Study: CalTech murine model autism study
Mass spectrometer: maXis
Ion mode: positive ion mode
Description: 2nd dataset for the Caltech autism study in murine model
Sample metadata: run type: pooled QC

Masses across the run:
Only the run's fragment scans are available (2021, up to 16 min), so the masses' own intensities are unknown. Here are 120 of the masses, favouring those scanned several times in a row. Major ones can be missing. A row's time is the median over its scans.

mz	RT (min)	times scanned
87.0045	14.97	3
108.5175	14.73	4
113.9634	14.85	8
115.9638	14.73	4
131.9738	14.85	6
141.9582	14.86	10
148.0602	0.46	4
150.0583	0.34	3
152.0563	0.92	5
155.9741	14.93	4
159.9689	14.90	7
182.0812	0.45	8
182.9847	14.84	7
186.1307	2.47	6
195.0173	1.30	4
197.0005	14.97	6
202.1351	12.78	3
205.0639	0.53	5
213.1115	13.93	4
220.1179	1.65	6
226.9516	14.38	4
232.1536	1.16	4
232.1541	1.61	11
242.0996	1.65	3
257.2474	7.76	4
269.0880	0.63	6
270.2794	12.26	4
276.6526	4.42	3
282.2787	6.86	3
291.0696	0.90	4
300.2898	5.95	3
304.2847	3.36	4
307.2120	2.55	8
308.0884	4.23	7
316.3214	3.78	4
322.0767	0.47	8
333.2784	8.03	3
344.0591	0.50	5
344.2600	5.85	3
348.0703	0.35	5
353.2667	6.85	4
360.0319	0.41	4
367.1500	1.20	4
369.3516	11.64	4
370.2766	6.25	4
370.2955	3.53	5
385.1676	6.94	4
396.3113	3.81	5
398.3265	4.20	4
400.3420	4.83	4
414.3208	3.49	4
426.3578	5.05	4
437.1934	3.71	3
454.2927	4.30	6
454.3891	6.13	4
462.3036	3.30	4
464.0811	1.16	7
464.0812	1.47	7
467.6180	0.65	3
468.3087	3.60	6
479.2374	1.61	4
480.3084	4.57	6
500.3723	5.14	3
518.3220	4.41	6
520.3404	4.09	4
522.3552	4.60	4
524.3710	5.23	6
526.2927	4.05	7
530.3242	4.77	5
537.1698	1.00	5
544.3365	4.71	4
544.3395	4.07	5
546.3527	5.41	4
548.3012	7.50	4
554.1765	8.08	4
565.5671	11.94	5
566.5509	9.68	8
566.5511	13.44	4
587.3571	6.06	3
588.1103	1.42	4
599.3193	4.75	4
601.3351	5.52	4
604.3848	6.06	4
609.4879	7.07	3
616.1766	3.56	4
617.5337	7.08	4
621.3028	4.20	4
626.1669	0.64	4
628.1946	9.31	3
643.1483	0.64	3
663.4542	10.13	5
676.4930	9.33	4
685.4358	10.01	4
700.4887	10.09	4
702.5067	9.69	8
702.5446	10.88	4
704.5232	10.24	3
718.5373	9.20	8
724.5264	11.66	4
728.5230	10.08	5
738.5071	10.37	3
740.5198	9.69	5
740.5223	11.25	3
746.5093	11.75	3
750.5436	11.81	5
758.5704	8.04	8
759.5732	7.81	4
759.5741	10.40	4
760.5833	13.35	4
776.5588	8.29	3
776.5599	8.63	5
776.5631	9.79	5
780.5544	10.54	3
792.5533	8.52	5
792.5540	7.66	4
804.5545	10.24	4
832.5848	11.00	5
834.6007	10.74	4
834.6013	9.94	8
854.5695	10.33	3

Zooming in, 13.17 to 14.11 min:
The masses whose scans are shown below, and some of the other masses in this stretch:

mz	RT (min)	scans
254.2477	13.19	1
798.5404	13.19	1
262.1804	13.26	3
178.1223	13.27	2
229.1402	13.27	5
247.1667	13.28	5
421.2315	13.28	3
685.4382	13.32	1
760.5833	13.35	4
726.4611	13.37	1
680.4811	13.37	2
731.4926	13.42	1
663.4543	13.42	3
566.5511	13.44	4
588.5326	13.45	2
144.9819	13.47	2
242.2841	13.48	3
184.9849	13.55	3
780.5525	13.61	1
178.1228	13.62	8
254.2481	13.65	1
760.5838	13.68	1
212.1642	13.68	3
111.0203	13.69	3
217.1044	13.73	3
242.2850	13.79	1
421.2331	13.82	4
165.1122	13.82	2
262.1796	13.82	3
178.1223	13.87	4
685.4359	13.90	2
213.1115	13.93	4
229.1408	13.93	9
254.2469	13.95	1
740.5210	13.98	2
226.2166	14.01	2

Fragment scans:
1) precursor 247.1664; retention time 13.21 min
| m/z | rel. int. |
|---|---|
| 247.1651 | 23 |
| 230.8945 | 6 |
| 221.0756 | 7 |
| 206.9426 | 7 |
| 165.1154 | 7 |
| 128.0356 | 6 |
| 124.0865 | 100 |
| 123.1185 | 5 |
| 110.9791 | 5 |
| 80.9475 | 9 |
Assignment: Composition C12H19N6+; not identified further. This scan alone may not settle the call.
Peak assignments: 247.1651 C12H19N6+ precursor | 124.0865 C6H10N3+

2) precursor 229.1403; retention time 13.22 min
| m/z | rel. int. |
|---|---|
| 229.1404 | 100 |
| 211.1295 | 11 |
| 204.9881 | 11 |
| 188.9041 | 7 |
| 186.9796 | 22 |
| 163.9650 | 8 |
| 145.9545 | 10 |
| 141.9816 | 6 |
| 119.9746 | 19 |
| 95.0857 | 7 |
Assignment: Neutral losses: H2O to 211.1295.

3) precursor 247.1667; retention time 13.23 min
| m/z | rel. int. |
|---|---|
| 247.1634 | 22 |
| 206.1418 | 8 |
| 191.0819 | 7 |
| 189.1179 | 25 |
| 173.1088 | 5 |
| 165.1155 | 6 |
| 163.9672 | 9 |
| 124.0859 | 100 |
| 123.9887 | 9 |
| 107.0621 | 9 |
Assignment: Best ion formula, uncertain: C12H19N6+. This scan alone may not settle the call.
Peak assignments: 247.1634 C12H19N6+ precursor | 124.0859 C6H10N3+

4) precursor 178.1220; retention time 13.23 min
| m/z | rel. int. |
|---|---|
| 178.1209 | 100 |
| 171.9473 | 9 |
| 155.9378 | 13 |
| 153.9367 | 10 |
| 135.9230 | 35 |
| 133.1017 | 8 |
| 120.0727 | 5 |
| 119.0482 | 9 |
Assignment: Composition C11H16NO+; not identified further. This scan alone may not settle the call.

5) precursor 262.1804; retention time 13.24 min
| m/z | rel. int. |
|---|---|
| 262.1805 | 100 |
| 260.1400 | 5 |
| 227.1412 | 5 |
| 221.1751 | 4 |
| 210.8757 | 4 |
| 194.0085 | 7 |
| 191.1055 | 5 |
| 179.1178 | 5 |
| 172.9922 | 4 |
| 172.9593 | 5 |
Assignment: Best ion formula, uncertain: C16H24NO2+. This scan alone may not settle the call.

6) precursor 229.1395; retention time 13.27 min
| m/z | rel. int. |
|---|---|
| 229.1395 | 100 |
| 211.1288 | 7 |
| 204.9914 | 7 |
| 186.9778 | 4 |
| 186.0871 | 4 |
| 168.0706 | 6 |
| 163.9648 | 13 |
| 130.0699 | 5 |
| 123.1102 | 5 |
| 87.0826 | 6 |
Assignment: Neutral losses: H2O to 211.1288.

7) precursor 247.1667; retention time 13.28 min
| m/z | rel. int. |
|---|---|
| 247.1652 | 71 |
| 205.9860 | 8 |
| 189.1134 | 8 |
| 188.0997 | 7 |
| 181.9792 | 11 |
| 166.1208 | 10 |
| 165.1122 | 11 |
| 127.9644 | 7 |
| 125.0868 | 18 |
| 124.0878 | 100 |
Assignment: Best ion formula, uncertain: C12H19N6+. This scan alone may not settle the call.

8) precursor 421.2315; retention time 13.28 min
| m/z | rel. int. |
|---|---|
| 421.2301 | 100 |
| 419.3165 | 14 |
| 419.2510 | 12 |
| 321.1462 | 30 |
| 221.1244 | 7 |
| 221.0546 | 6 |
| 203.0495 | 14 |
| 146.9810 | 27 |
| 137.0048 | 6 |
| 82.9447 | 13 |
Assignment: Composition C18H39NaO7P+; not identified further.

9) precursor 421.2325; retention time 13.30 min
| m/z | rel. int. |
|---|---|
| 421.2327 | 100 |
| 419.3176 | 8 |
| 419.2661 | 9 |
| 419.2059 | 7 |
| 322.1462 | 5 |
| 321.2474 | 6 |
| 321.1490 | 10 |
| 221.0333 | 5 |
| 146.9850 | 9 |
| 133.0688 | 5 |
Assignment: Composition C18H39NaO7P+; not identified further. This scan alone may not settle the call.

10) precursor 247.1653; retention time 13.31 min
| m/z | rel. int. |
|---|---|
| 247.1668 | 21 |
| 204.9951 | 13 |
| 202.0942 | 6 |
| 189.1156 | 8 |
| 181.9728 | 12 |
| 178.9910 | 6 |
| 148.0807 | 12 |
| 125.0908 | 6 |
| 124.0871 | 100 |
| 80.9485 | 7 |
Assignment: Best ion formula, uncertain: C12H19N6+. This scan alone may not settle the call.
Peak assignments: 247.1668 C12H19N6+ precursor | 124.0871 C6H10N3+

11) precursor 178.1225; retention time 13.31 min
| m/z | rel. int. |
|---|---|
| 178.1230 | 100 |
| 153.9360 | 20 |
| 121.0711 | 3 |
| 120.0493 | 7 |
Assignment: Best ion formula, uncertain: C11H16NO+.

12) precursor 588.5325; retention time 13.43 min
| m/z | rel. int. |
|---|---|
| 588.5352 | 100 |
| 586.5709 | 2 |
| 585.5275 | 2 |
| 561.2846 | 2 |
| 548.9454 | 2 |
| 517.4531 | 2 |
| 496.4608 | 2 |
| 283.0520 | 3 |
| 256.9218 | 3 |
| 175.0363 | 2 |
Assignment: Composition C36H71NNaO3+; not identified further. This ion alone may not settle the call.

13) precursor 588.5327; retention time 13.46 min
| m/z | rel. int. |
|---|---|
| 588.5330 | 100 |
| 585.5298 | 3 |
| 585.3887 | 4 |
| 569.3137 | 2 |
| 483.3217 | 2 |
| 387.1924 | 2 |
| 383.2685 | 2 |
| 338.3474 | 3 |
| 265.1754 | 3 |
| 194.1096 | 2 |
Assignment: Composition C36H71NNaO3+; not identified further. This ion alone may not settle the call.

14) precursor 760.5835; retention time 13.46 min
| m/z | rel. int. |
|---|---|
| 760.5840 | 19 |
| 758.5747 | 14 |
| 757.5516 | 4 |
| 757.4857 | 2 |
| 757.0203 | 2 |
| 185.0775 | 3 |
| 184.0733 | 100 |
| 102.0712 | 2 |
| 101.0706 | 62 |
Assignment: Lipid: PC 34:1 (C42H82NO8P, [M+H]+).
Peak assignments: 760.5840 C42H83NO8P+ precursor | 184.0733 C5H15NO4P+

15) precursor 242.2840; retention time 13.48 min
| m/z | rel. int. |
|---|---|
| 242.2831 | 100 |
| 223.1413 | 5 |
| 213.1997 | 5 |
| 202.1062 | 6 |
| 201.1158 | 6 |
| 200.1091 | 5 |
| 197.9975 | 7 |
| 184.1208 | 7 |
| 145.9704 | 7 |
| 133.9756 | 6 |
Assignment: Composition C16H36N+; not identified further.

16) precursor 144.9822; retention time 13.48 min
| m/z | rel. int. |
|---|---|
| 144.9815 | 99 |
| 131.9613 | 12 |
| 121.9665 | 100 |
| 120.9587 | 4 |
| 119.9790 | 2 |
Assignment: Likely inorganic or metal-containing ion.

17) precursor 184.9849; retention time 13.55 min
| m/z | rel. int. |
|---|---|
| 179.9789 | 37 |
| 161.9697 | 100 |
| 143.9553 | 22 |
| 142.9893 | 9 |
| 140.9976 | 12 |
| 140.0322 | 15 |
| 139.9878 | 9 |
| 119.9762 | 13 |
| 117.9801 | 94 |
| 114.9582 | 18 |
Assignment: Likely inorganic or metal-containing ion.

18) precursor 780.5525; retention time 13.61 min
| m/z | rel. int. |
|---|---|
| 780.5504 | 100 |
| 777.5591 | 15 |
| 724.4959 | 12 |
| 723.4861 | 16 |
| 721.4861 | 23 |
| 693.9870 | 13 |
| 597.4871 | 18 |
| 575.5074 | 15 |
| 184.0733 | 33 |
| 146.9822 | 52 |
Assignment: Best ion formula, uncertain: C44H79NO8P+.

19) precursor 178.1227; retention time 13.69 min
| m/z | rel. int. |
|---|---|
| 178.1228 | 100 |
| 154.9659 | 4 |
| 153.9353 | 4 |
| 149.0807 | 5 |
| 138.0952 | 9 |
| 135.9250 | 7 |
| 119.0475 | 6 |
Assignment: Composition C11H16NO+; not identified further. This scan alone may not settle the call.

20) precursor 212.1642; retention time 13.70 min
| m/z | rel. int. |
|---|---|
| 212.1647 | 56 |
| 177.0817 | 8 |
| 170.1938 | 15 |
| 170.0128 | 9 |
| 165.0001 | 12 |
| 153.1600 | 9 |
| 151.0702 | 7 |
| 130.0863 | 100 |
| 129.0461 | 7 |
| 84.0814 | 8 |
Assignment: C12H22NO2+; most likely C12H21NO2 as [M+H]+. No structure assigned. This scan alone may not settle the call.
Peak assignments: 212.1647 C12H22NO2+ precursor | 130.0863 C6H12NO2+ (C6H10 lost) | 84.0814 C5H10N+

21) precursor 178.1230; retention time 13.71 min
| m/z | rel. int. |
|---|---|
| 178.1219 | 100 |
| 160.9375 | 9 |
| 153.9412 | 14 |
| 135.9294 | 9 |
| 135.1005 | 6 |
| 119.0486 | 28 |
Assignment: Best ion formula, uncertain: C11H16NO+.

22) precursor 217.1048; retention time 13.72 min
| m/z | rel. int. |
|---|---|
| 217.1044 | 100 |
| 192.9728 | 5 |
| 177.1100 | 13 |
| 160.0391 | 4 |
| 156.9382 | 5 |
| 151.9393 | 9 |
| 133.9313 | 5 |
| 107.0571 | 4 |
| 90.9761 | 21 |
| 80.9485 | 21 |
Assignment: Likely inorganic or metal-containing ion. This scan alone may not settle the call.

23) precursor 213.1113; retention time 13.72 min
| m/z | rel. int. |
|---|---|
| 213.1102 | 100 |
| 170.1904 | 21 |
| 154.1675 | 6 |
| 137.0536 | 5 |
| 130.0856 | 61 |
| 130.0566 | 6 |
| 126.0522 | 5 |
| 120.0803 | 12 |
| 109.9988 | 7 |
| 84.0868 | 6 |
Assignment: Low-mass fragments fit 120.0803 C8H10N+. Possible markers: 120.0803 (phenylalanine immonium).

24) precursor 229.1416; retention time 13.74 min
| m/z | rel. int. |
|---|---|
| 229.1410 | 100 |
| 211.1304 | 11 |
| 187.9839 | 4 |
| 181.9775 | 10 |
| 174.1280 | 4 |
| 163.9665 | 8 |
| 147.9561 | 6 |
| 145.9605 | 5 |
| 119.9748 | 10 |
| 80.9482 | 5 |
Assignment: Neutral losses: H2O to 211.1304.

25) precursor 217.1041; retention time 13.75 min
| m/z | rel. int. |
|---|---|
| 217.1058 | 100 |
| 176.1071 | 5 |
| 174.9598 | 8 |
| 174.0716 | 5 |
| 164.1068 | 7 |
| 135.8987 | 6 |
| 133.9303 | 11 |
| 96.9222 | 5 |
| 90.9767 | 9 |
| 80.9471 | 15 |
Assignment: Likely inorganic or metal-containing ion. This scan alone may not settle the call.

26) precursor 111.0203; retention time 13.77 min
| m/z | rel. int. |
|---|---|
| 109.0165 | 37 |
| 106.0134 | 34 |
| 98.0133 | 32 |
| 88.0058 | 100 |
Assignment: Best ion formula, uncertain: C2H8O3P+. This scan alone may not settle the call.

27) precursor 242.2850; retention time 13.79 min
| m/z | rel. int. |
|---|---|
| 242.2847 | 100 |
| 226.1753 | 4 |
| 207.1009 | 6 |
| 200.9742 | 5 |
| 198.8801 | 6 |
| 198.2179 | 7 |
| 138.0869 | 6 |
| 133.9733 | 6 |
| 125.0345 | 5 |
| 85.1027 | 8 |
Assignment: Best ion formula, uncertain: C16H36N+. This scan alone may not settle the call.

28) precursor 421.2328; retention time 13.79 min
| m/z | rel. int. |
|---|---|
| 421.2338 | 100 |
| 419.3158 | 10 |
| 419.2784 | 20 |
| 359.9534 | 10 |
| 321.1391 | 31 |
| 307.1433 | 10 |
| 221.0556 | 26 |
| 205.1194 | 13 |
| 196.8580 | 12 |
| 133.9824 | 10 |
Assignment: Best ion formula, uncertain: C18H39NaO7P+.

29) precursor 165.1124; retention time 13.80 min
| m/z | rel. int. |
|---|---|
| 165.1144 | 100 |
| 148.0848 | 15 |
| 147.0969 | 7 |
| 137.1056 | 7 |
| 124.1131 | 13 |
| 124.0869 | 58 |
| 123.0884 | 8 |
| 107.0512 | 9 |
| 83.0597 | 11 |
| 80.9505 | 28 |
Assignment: Best ion formula, uncertain: C8H13N4+. This scan alone may not settle the call.

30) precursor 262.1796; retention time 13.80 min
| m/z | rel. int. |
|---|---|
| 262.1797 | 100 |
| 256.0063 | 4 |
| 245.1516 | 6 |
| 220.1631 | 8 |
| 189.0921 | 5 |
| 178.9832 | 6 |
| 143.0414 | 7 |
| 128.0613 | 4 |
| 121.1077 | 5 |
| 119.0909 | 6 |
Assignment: Composition C16H24NO2+; not identified further. This scan alone may not settle the call.

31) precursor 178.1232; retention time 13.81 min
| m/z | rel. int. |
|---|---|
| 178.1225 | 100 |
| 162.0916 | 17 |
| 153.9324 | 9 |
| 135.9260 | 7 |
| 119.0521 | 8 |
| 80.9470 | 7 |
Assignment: Composition C11H16NO+; not identified further. This scan alone may not settle the call.

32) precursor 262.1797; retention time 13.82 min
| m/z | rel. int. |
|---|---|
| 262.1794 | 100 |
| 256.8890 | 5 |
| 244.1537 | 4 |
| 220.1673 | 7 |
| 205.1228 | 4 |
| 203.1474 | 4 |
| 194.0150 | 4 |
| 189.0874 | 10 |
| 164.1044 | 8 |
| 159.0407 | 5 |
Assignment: Best ion formula, uncertain: C16H24NO2+.

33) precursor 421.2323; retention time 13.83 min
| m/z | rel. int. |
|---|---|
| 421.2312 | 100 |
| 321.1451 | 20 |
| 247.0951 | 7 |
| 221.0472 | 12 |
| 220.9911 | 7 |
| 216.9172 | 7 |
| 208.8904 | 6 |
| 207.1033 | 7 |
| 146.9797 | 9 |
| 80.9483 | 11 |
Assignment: Best ion formula, uncertain: C18H39NaO7P+. This scan alone may not settle the call.

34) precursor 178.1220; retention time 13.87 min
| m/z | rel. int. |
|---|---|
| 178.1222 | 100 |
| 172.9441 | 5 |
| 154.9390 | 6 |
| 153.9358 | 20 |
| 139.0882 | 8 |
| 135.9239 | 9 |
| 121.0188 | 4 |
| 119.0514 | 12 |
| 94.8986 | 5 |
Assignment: Composition C11H16NO+; not identified further. This scan alone may not settle the call.

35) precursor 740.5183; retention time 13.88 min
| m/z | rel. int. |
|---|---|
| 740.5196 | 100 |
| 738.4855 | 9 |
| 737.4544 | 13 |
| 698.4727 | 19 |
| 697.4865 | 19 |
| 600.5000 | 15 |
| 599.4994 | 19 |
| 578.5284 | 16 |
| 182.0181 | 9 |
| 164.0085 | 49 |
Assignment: Best ion formula, uncertain: C39H76NNaO8P+. Class: Glycerophospholipids.
Peak assignments: 740.5196 C39H76NNaO8P+ precursor | 698.4727 C36H70NNaO8P+ (C3H6 lost) | 599.4994 C37H68NaO4+ | 182.0181 C2H10NNaO5P+ | 164.0085 C2H8NNaO4P+

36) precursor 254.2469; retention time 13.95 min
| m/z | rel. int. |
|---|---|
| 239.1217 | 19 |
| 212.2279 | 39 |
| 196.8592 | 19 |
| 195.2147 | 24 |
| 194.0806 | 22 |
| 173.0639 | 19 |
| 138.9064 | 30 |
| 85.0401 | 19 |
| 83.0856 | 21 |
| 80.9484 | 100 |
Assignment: Low-mass fragments fit 83.0856 C6H11+.

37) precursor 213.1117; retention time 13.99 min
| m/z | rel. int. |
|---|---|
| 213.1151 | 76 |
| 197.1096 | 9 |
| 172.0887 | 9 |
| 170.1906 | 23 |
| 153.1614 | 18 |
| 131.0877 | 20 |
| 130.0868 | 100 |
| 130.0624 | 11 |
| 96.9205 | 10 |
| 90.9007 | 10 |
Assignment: No annotation.

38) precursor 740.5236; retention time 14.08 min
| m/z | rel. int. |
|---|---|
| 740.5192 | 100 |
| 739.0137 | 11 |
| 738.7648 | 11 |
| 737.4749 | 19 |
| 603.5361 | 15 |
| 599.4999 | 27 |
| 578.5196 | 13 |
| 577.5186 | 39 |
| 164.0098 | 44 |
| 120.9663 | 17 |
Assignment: phosphatidylethanolamine; PE 36:4; C41H74NO8P; [M+H]+.
Peak assignments: 740.5192 C41H75NO8P+ precursor | 603.5361 C39H71O4+ | 599.4999 C39H67O4+ | 577.5186 C37H69O4+ | 164.0098 C4H7NO4P+

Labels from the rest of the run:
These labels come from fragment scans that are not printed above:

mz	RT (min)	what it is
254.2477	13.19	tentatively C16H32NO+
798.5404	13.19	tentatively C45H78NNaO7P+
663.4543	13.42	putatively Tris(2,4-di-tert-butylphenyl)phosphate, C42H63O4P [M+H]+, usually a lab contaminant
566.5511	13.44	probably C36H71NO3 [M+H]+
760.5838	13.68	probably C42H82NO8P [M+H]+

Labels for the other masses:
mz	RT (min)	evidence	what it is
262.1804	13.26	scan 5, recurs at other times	tentatively C16H24NO2+ (perhaps background, or a peak's tail)
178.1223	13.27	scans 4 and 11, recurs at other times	probably C11H16NO+ (perhaps background, or a peak's tail)
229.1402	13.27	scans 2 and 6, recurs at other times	not assigned (perhaps background, or a peak's tail)
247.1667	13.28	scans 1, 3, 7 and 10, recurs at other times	probably C12H19N6+ (perhaps background, or a peak's tail)
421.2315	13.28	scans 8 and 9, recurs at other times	probably C18H39NaO7P+ (perhaps background, or a peak's tail)
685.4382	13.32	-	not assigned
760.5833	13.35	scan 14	PC 34:1, C42H82NO8P [M+H]+
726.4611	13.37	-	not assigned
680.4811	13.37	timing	probably [M+NH4]+ of the molecule that gives 663.4543 (putatively Tris(2,4-di-tert-butylphenyl)phosphate), usually a lab contaminant
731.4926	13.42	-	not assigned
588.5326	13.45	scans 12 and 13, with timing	probably [M+Na]+ of the molecule that gives 566.5511 (C36H71NO3)
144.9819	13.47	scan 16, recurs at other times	probably an inorganic or metal-containing ion (perhaps background, or a peak's tail)
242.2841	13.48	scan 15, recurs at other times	probably C16H36N+ (perhaps background, or a peak's tail)
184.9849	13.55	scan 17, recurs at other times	probably an inorganic or metal-containing ion (perhaps background, or a peak's tail)
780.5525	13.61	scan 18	tentatively C44H79NO8P+
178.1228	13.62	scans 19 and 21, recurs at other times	probably C11H16NO+ (perhaps background, or a peak's tail)
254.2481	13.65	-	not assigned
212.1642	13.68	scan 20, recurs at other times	probably C12H21NO2 [M+H]+ (perhaps background, or a peak's tail)
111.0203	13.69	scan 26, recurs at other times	tentatively C2H8O3P+ (perhaps background, or a peak's tail)
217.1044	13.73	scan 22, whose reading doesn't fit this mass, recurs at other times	not assigned (perhaps background, or a peak's tail)
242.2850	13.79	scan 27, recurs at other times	tentatively C16H36N+ (perhaps background, or a peak's tail)
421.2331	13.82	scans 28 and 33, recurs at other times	tentatively C18H39NaO7P+ (perhaps background, or a peak's tail)
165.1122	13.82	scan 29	tentatively C8H13N4+
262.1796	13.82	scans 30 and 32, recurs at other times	probably C16H24NO2+ (perhaps background, or a peak's tail)
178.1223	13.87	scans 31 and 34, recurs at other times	probably C11H16NO+ (perhaps background, or a peak's tail)
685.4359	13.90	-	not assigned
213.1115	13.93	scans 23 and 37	not assigned
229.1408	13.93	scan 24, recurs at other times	not assigned (perhaps background, or a peak's tail)
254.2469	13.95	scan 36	not assigned
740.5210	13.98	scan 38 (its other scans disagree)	PE 36:4, C41H74NO8P [M+H]+
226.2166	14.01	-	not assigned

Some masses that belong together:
- At 13.42 min, 2 masses probably come from one molecule, putatively Tris(2,4-di-tert-butylphenyl)phosphate (C42H63O4P), usually a lab contaminant: 663.4543 [M+H]+ and 680.4811 [M+NH4]+.
- At 13.44 min, 2 masses probably come from one molecule, C36H71NO3: 566.5511 [M+H]+ and 588.5326 [M+Na]+.